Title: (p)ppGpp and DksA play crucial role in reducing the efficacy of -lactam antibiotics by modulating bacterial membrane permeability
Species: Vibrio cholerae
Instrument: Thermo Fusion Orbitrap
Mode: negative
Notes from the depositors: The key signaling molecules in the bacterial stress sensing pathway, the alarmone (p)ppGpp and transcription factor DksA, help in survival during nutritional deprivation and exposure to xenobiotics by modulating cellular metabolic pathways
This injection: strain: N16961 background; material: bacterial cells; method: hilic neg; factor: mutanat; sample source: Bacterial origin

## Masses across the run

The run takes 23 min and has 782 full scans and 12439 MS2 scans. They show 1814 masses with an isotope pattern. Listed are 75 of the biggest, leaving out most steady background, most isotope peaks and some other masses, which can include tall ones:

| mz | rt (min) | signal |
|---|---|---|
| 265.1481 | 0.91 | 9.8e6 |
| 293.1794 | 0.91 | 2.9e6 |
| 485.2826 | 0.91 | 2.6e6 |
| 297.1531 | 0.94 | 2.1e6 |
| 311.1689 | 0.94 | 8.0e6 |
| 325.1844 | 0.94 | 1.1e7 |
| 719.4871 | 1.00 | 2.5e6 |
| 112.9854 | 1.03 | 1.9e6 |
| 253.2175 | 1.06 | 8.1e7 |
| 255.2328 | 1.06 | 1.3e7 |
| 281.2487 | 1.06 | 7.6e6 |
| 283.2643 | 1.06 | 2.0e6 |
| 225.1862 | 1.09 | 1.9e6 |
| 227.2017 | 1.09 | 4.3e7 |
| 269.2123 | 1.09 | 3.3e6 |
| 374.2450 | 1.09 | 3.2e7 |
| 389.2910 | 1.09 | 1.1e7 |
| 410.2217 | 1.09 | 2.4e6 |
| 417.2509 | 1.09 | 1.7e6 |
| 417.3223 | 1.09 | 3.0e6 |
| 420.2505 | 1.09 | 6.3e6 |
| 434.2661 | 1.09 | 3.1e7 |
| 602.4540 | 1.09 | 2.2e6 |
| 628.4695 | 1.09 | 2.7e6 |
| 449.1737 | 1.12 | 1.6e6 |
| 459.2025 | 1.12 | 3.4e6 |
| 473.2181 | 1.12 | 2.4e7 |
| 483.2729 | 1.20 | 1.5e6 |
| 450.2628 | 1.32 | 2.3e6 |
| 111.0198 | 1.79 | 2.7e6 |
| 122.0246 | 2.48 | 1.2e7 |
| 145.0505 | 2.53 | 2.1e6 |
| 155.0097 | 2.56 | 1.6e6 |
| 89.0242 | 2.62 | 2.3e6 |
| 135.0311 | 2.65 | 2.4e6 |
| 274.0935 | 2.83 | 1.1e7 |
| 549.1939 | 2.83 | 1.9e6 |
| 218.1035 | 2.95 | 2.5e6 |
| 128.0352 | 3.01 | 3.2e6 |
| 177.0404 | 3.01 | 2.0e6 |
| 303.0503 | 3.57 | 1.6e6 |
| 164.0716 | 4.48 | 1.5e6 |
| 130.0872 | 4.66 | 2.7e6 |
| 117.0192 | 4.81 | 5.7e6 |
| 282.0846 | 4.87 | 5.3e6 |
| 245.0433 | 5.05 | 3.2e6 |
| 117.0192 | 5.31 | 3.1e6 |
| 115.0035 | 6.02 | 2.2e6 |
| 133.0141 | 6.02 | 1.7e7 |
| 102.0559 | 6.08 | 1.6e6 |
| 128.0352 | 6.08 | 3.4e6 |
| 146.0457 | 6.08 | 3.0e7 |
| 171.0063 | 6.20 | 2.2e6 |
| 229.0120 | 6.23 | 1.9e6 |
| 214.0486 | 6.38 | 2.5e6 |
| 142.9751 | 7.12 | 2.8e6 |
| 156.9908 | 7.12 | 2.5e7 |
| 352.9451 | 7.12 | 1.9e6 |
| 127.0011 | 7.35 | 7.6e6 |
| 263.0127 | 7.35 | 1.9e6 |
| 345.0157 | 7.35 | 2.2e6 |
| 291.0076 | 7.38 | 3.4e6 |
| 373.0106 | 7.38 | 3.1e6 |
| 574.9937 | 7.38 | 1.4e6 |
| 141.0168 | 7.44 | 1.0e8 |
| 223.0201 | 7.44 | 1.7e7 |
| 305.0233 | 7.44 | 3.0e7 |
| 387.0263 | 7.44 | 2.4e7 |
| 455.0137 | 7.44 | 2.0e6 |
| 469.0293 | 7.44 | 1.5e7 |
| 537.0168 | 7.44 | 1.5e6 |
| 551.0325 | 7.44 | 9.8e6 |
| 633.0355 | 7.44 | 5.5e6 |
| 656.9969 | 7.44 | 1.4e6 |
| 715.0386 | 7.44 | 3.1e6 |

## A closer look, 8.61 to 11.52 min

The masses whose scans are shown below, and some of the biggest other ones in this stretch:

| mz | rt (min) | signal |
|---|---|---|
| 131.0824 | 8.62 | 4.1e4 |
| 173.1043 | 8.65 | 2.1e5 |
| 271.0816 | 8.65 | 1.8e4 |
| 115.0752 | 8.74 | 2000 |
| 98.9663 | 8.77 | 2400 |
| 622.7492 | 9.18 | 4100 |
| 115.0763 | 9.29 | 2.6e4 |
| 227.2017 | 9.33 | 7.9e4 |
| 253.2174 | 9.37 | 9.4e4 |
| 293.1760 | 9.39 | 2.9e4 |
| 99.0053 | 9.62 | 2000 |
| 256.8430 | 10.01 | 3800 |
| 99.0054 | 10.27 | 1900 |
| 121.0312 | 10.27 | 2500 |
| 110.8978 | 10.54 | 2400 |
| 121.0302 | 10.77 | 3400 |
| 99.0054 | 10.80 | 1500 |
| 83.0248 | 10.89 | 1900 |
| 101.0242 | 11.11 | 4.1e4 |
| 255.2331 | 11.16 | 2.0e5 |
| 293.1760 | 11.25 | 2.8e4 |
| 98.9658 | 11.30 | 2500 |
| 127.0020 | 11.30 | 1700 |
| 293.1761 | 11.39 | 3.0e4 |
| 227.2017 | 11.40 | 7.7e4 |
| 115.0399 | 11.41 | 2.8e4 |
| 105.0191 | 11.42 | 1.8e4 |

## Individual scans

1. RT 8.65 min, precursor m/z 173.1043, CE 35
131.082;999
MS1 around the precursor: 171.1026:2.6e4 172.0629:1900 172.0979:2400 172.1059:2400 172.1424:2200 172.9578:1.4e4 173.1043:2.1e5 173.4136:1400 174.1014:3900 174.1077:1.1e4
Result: Ion C6H13N4O2-, likely [M-H]- of C6H14N4O2; structure open. Confidence 0.97.
Chance of each structure for C6H14N4O2 [M-H]-:
Arginine, NC(N)=NCCCC(N)C(=O)O: 0.13
other: 0.87
Peak assignments:
131.082: C5H11N2O2- (loss of CH2N2)

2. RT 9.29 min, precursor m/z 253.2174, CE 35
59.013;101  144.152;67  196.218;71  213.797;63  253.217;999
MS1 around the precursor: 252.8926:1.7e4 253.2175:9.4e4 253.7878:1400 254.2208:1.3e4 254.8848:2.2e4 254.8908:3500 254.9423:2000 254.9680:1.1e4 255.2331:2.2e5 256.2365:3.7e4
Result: Composition C16H29O2-; not identified further. Confidence 0.95.
Chance of each structure for C16H30O2 [M-H]-:
11Z-Tetradecenyl acetate, CCC=CCCCCCCCCCCOC(C)=O: 0.25
other: 0.75
Peak assignments:
253.217: C16H29O2- precursor
59.013: C2H3O2-

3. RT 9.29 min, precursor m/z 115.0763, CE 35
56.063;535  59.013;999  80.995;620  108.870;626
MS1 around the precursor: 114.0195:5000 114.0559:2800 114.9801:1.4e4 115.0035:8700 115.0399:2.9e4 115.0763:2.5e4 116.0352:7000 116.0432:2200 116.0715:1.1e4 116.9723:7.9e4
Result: Composition C6H11O2-; not identified further. Confidence 0.96.
Peak assignments:
59.013: C2H3O2- (loss of C4H8)

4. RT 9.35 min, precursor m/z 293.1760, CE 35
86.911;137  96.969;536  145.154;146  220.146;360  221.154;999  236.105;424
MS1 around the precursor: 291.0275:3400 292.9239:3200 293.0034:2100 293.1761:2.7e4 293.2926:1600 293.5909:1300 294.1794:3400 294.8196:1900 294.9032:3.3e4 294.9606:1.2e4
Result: Composition C17H25O4-; not identified further. Confidence 1.00.
Peak assignments:
236.105: C13H16O4-•
221.154: C14H21O2- (loss of C3H4O2)
220.146: C14H20O2-•

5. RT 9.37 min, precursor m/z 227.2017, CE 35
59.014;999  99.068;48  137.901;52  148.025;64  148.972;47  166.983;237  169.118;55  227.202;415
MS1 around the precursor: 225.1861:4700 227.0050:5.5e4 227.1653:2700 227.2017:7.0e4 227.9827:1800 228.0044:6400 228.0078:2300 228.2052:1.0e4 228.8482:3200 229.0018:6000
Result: Ion C14H27O2-, likely [M-H]- of C14H28O2; structure open. Confidence 0.93.
Chance of each structure for C14H28O2 [M-H]-:
Dodecyl acetate, CCCCCCCCCCCCOC(C)=O: 0.11
Myristic acid, CCCCCCCCCCCCCC(=O)O: 0.10
other: 0.79
Peak assignments:
227.202: C14H27O2- precursor
59.014: C2H3O2-

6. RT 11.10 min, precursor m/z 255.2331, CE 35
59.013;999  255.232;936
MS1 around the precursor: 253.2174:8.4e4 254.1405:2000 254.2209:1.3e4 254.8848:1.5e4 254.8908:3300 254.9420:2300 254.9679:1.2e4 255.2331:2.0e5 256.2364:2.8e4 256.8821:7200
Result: Composition C16H31O2-; not identified further. Confidence 0.99.
Chance of each structure for C16H32O2 [M-H]-:
Tetradecyl acetate, CCCCCCCCCCCCCCOC(C)=O: 0.14
tetradecan-2-yl acetate, CCCCCCCCCCCCC(C)OC(C)=O: 0.05
tetradecan-6-yl acetate, CCCCCCCCC(CCCCC)OC(C)=O: 0.04
tetradecan-7-yl acetate, CCCCCCCC(CCCCCC)OC(C)=O: 0.04
other: 0.73
Peak assignments:
255.232: C16H31O2- precursor
59.013: C2H3O2-

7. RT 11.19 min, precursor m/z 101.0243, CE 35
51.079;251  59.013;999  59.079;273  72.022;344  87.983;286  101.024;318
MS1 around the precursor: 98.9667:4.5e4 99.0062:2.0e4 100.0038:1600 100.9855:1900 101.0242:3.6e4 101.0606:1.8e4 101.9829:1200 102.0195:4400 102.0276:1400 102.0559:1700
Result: Composition C4H5O3-; not identified further. Confidence 1.00.
Peak assignments:
101.024: C4H5O3- precursor
59.013: C2H3O2- (loss of C2H2O)

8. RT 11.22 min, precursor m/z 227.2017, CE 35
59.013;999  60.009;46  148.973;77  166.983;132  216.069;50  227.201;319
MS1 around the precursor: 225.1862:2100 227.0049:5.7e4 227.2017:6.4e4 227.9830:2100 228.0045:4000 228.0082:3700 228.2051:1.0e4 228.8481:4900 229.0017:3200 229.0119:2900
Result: Ion C14H27O2-, likely [M-H]- of C14H28O2; structure open. Confidence 0.94.
Chance of each structure for C14H28O2 [M-H]-:
Dodecyl acetate, CCCCCCCCCCCCOC(C)=O: 0.11
Myristic acid, CCCCCCCCCCCCCC(=O)O: 0.10
other: 0.79
Peak assignments:
227.201: C14H27O2- precursor
59.013: C2H3O2-

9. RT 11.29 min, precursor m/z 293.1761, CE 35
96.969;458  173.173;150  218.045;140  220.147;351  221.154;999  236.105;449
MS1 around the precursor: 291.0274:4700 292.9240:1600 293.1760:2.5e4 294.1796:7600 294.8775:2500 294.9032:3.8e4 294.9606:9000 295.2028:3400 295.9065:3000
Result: Composition C17H25O4-; not identified further. Confidence 1.00.
Peak assignments:
236.105: C13H16O4-•
221.154: C14H21O2- (loss of C3H4O2)
220.147: C14H20O2-•

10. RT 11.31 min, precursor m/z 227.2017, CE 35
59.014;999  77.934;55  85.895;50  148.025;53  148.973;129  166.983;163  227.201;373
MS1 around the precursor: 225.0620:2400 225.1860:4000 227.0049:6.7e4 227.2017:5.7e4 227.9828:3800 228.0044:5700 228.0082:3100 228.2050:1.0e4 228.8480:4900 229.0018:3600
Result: Ion C14H27O2-, likely [M-H]- of C14H28O2; structure open. Confidence 0.94. Likely class: Fatty Acyls.
Chance of each structure for C14H28O2 [M-H]-:
Dodecyl acetate, CCCCCCCCCCCCOC(C)=O: 0.11
Myristic acid, CCCCCCCCCCCCCC(=O)O: 0.10
other: 0.79
Peak assignments:
227.201: C14H27O2- precursor
59.014: C2H3O2-

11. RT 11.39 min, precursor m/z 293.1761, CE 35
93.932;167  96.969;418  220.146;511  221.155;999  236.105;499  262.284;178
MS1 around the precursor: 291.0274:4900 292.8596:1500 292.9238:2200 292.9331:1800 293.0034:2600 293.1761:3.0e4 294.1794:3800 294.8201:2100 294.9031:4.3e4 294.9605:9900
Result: Composition C17H25O4-; not identified further. Confidence 1.00.
Peak assignments:
236.105: C13H16O4-•
221.155: C14H21O2- (loss of C3H4O2)
220.146: C14H20O2-•

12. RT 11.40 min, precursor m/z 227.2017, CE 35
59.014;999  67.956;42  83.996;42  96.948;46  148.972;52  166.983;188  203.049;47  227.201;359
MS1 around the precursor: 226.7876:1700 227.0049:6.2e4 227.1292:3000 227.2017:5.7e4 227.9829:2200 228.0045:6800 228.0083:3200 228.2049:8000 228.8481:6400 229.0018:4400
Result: Ion C14H27O2-, likely [M-H]- of C14H28O2; structure open. Confidence 0.93. Likely class: Fatty Acyls.
Chance of each structure for C14H28O2 [M-H]-:
Dodecyl acetate, CCCCCCCCCCCCOC(C)=O: 0.11
Myristic acid, CCCCCCCCCCCCCC(=O)O: 0.10
other: 0.79
Peak assignments:
227.201: C14H27O2- precursor
59.014: C2H3O2-

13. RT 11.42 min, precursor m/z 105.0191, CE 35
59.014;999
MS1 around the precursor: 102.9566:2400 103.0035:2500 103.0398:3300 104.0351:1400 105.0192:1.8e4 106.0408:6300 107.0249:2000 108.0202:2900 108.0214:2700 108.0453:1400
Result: Composition C3H5O4-; not identified further. Confidence 1.00.
Peak assignments:
59.014: C2H3O2- (loss of CH2O2)

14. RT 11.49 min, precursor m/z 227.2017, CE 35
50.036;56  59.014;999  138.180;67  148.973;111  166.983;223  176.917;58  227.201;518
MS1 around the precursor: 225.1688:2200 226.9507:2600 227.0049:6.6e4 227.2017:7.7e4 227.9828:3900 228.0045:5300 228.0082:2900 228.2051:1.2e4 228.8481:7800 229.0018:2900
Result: Ion C14H27O2-, likely [M-H]- of C14H28O2; structure open. Confidence 0.94.
Chance of each structure for C14H28O2 [M-H]-:
Dodecyl acetate, CCCCCCCCCCCCOC(C)=O: 0.11
Myristic acid, CCCCCCCCCCCCCC(=O)O: 0.10
other: 0.79
Peak assignments:
227.201: C14H27O2- precursor
59.014: C2H3O2-

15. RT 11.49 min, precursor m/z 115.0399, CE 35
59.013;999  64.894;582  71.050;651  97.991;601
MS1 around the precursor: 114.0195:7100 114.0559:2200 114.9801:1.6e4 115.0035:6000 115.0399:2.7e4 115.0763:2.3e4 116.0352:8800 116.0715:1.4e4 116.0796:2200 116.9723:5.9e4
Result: Composition C5H7O3-; not identified further. Confidence 1.00.
Peak assignments:
71.050: C4H7O- (loss of CO2)
59.013: C2H3O2- (loss of C3H4O)

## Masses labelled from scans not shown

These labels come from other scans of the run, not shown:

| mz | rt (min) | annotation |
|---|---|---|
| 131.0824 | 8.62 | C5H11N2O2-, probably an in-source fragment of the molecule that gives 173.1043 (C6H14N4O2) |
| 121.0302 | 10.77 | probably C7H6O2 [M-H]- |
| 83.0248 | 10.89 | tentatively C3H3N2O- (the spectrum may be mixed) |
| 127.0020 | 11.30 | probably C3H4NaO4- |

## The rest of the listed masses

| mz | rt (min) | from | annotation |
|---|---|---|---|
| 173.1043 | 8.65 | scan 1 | probably C6H14N4O2 [M-H]- |
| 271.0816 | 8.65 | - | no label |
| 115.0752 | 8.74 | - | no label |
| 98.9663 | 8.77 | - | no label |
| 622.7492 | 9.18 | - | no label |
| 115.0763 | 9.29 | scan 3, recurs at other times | C6H11O2- (perhaps background, or a peak's tail) |
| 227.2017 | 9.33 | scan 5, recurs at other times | probably C14H28O2 [M-H]- (perhaps background, or a peak's tail) |
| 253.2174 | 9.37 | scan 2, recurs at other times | C16H29O2- (perhaps background, or a peak's tail) |
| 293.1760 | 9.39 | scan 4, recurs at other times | C17H25O4- (perhaps background, or a peak's tail) |
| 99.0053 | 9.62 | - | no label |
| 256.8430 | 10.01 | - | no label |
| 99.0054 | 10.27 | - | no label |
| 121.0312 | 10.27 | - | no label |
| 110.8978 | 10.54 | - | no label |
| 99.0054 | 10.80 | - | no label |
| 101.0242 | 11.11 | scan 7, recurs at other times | C4H5O3- (perhaps background, or a peak's tail) |
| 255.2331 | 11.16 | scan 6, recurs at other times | C16H31O2- (perhaps background, or a peak's tail) |
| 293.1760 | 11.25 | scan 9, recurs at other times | C17H25O4- (perhaps background, or a peak's tail) |
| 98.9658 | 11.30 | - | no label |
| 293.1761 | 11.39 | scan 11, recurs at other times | C17H25O4- (perhaps background, or a peak's tail) |
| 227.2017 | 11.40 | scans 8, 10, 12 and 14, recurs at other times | probably C14H28O2 [M-H]- (perhaps background, or a peak's tail) |
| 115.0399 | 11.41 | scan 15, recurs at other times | C5H7O3- (perhaps background, or a peak's tail) |
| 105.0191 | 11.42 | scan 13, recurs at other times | C3H5O4- (perhaps background, or a peak's tail) |

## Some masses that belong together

- At 8.65 min, 2 masses probably come from one molecule, C6H14N4O2: 173.1043 [M-H]- and 131.0824 fragment.